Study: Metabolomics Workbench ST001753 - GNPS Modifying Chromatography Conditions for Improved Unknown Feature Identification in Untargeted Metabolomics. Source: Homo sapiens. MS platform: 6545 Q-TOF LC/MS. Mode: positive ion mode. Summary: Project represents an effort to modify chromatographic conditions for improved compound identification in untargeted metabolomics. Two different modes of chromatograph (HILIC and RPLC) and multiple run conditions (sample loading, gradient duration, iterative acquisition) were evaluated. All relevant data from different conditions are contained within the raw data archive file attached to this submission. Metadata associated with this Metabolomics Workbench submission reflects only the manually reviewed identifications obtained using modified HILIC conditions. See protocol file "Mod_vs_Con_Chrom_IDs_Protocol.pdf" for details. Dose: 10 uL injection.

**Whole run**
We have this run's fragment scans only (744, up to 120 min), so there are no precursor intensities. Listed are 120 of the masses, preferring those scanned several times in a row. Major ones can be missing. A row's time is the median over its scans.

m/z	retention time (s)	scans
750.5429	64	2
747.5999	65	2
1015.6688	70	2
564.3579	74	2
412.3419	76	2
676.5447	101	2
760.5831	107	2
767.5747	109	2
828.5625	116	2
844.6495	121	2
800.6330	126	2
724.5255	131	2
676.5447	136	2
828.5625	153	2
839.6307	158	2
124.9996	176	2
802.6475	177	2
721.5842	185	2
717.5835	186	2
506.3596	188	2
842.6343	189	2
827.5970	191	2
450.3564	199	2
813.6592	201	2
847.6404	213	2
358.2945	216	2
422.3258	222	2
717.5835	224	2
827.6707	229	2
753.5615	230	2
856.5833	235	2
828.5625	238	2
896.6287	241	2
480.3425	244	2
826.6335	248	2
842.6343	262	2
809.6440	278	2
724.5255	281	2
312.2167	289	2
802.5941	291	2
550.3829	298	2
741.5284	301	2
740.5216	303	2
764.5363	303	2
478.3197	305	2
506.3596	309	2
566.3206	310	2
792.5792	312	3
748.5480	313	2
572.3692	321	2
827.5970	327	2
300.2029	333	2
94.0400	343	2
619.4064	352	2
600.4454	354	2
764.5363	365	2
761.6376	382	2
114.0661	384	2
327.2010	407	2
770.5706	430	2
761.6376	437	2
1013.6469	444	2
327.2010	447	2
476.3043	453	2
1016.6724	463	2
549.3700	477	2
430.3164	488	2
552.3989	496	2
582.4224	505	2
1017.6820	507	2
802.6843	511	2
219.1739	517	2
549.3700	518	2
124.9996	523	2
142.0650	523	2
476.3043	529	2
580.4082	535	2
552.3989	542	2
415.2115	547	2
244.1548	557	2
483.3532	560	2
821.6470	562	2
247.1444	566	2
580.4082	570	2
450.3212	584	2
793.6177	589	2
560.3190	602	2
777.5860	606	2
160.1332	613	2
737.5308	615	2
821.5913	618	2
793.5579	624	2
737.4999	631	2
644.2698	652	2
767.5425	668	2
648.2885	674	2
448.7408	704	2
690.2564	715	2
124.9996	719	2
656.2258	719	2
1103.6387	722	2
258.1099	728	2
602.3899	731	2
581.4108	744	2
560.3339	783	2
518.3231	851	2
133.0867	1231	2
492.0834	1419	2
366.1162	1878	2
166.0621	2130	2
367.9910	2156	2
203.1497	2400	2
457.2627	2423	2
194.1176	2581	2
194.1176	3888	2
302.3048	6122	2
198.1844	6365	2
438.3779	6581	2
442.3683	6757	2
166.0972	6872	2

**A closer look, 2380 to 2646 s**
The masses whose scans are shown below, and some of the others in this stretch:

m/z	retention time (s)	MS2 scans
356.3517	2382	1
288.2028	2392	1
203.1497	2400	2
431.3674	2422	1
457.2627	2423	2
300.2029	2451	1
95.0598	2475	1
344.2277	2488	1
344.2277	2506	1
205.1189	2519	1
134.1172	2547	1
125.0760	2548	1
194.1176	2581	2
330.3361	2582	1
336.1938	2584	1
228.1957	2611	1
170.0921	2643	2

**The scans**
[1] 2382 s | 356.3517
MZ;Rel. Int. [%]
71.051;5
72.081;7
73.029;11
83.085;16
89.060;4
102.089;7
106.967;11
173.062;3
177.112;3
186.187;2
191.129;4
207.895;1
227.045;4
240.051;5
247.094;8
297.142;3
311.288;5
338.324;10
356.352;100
By mass alone: 89.060 C4H9O2+, 83.085 C6H11+, 73.029 C3H5O2+, 72.081 C4H10N+.

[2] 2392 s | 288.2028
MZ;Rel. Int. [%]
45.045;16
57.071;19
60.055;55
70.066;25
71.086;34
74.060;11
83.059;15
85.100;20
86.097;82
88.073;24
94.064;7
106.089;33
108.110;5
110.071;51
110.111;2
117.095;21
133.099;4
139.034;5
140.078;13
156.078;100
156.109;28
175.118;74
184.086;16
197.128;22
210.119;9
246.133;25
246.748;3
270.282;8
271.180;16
Ion C12H26N5O3+, likely [M+H]+ of C12H25N5O3; structure open.
Ranked candidates for C12H25N5O3 [M+H]+:
  LR dipeptide, CC(C)CC(N)C(=O)NC(CCCN=C(N)N)C(=O)O, p=12%
  isoleucylarginine, CCC(C)C(N)C(=O)NC(CCCN=C(N)N)C(=O)O, p=3%
  Arginylleucine, CC(C)CC(NC(=O)C(N)CCCNC(=N)N)C(=O)O, p=3%
  something else, p=82%
Peak formulas, by exact mass:
  197.128 C10H17N2O2+ (loss of C2H9N3O)
  175.118 C6H15N4O2+
  110.071 C5H8N3+
  94.064 C6H8N+
  86.097 C5H12N+
  85.100 C6H13+
  83.059 C4H7N2+
  74.060 C3H8NO+
  71.086 C5H11+
  70.066 C4H8N+
  57.071 C4H9+

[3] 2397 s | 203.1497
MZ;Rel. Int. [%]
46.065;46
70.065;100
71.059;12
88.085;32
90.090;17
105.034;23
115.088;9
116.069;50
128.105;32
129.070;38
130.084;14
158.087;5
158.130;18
Ion C8H19N4O2+, likely [M+H]+ of C8H18N4O2; structure open.
Peak formulas, by exact mass:
  71.059 C3H7N2+
  70.065 C4H8N+
  46.065 C2H8N+

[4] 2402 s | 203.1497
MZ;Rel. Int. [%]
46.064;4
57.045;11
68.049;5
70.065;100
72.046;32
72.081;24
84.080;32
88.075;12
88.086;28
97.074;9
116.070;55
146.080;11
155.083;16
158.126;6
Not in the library, but it fragments like Targinine (CNC(=N)NCCCC(N)C(=O)O) offset by +14.0157 = +CH2. That gives C8H18N4O2 ([M+H]+). The link is tentative.
Peak formulas, by exact mass:
  116.070 C5H10NO2+ (loss of C3H9N3)
  88.086 C3H10N3+
  88.075 C4H10NO+
  84.080 C5H10N+
  72.081 C4H10N+
  70.065 C4H8N+
  57.045 C2H5N2+

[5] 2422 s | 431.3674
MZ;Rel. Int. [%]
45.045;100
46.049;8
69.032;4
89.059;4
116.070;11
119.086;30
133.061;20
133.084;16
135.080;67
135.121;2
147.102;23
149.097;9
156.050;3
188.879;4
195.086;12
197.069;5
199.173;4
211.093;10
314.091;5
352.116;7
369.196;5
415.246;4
By mass alone: 149.097 C10H13O+, 119.086 C9H11+, 116.070 C5H10NO2+.

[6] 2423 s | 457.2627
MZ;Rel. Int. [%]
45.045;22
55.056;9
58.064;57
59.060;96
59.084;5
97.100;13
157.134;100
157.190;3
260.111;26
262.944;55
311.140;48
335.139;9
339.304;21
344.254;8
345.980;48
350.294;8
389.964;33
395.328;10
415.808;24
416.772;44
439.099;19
By mass alone: 157.134 C8H17N2O+, 97.100 C7H13+, 59.060 C2H7N2+, 58.064 C3H8N+.

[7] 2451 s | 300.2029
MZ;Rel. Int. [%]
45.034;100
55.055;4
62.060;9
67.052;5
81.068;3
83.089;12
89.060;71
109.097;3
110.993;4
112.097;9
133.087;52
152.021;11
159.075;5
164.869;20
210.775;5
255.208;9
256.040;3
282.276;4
Likely Hexaethylene glycol, OCCOCCOCCOCCOCCOCCO (C12H26O7, [M+NH4]+).
Ranked candidates for C12H26O7 [M+NH4]+:
  Hexaethylene glycol, OCCOCCOCCOCCOCCOCCO, p=87%
  something else, p=13%
Peak formulas, by exact mass:
  133.087 C6H13O3+ (piece *CCOCCOCCO)
  89.060 C4H9O2+ (piece *CCOCCO)
  55.055 C4H7+
  45.034 C2H5O+

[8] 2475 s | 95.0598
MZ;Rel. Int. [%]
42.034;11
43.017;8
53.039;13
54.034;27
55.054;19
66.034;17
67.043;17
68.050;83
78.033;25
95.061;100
Ion formula probably C5H7N2+. A better scan would help confirm this.
Peak formulas, by exact mass:
  95.061 C5H7N2+ precursor
  78.033 C5H4N+ (loss of NH3)
  68.050 C4H6N+ (loss of HCN)
  66.034 C4H4N+ (loss of CH3N)
  55.054 C4H7+ (loss of CN2)
  54.034 C3H4N+ (loss of C2H3N)
  53.039 C4H5+ (loss of CH2N2)
  42.034 C2H4N+ (loss of C3H3N)

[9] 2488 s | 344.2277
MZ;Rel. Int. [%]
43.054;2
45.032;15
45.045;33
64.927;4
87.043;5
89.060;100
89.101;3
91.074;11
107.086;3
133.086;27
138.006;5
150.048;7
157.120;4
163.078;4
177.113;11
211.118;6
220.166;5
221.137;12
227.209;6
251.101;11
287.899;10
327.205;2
Best structure, with high confidence: heptaethylene glycol, OCCOCCOCCOCCOCCOCCOCCO (C14H30O8, [M+NH4]+).
Ranked candidates for C14H30O8 [M+NH4]+:
  heptaethylene glycol, OCCOCCOCCOCCOCCOCCOCCO, p=92%
  something else, p=8%
Peak formulas, by exact mass:
  211.118 C8H19O6+
  177.113 C8H17O4+ (piece *CCOCCOCCOCCO)
  133.086 C6H13O3+ (piece *CCOCCOCCO)
  91.074 C4H11O2+ (piece *CCOCCO)
  89.060 C4H9O2+ (piece *CCOCCO)
  87.043 C4H7O2+
  45.032 C2H5O+

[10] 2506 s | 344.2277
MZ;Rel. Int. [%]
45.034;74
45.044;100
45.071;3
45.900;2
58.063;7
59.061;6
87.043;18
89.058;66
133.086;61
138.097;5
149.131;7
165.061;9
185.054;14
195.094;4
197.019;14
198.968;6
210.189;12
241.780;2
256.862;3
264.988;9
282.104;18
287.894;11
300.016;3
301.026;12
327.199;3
By mass alone: 133.086 C6H13O3+, 59.061 C2H7N2+, 45.034 C2H5O+. Candidate ion formulas, none certain: C15H30N5O4+ 0.18.

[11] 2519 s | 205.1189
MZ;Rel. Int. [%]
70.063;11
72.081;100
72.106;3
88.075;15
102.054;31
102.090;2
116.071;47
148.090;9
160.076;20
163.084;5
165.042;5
Ion C8H17N2O4+, likely [M+H]+ of C8H16N2O4; structure open.
Peak formulas, by exact mass:
  116.071 C5H10NO2+ (loss of C3H7NO2)
  102.054 C4H8NO2+
  88.075 C4H10NO+
  72.081 C4H10N+

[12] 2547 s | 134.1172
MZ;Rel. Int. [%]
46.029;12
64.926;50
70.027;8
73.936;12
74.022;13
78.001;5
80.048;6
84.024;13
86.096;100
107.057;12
Ion C6H16NO2+, likely [M+H]+ of C6H15NO2; structure open.
Peak formulas, by exact mass:
  86.096 C5H12N+ (loss of CH4O2)
  46.029 CH4NO+ (loss of C5H12O)

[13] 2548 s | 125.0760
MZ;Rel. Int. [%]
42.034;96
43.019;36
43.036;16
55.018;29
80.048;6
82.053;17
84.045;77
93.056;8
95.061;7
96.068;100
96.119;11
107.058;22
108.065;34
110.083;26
Unknown.

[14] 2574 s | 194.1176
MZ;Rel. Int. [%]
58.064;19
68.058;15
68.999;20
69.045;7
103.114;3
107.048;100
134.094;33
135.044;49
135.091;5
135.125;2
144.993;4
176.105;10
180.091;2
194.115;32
The ion is C11H16NO2+.
Peak formulas, by exact mass:
  135.044 C8H7O2+ (loss of C3H9N)
  107.048 C7H7O+ (loss of C4H9NO)

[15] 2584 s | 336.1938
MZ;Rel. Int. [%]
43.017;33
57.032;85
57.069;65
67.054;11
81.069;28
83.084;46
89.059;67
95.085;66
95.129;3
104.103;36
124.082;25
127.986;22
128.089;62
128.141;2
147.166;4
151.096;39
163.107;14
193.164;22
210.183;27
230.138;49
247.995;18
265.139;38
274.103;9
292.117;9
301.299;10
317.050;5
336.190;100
By mass alone: 89.059 C4H9O2+, 83.084 C6H11+, 81.069 C6H9+, 67.054 C5H7+, 57.069 C4H9+, 57.032 C3H5O+, 43.017 C2H3O+.

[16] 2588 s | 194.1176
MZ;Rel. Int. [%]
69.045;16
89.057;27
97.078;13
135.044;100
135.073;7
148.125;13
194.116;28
The ion is C11H16NO2+.
Peak formulas, by exact mass:
  194.116 C11H16NO2+ precursor
  135.044 C8H7O2+ (loss of C3H9N)

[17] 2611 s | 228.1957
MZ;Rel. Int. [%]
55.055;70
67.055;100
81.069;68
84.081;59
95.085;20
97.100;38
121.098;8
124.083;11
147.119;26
The ion is C13H26NO2+.
Ranked candidates for C13H25NO2 [M+H]+:
  13-aminotridec-8-enoic acid, NCCCCC=CCCCCCCC(=O)O, p=44%
  something else, p=56%
Peak formulas, by exact mass:
  97.100 C7H13+
  95.085 C7H11+
  84.081 C5H10N+
  81.069 C6H9+
  55.055 C4H7+

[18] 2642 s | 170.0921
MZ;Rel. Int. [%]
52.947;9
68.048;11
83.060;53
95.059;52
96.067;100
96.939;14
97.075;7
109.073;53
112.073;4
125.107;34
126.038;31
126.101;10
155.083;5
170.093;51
Ion formula probably C7H12N3O2+. A better scan would help confirm this.

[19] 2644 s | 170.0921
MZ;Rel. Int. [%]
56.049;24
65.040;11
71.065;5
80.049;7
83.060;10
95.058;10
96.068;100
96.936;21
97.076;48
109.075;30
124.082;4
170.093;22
The ion is C7H12N3O2+.
Ranked candidates:
  3-methylhistidine, C[n+]1c[nH]cc1CC(N)C(=O)O as [M+H]+, p=34%
  1-Methyl-L-histidine, Cn1cnc(CC(N)C(=O)O)c1 as [M+H]+, p=3%
  something else, p=63%
Peak formulas, by exact mass:
  170.093 C7H12N3O2+ precursor
  109.075 C6H9N2+ (loss of CH3NO2)
  97.076 C5H9N2+ (loss of C2H3NO2)
  83.060 C4H7N2+ (loss of C3H5NO2)
  80.049 C5H6N+ (loss of C2H6N2O2)
  65.040 C5H5+
  56.049 C3H6N+

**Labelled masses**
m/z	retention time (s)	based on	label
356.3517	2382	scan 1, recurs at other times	not assigned (perhaps background, or a peak's tail)
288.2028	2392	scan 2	probably C12H25N5O3 [M+H]+
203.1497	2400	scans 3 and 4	probably C8H18N4O2 [M+H]+
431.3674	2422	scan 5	not assigned
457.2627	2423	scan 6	not assigned
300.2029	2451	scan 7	likely Hexaethylene glycol, C12H26O7 [M+NH4]+, usually a lab contaminant
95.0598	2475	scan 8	tentatively C5H7N2+
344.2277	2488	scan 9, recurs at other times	heptaethylene glycol, C14H30O8 [M+NH4]+, usually a lab contaminant (perhaps background, or a peak's tail)
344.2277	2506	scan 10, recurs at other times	not assigned (perhaps background, or a peak's tail)
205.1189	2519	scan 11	probably C8H16N2O4 [M+H]+
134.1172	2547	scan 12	probably C6H15NO2 [M+H]+
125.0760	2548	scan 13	not assigned
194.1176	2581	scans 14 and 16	C11H16NO2+
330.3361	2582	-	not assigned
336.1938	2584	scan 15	not assigned
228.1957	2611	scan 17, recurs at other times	C13H26NO2+ (perhaps background, or a peak's tail)
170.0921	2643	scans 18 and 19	tentatively C7H12N3O2+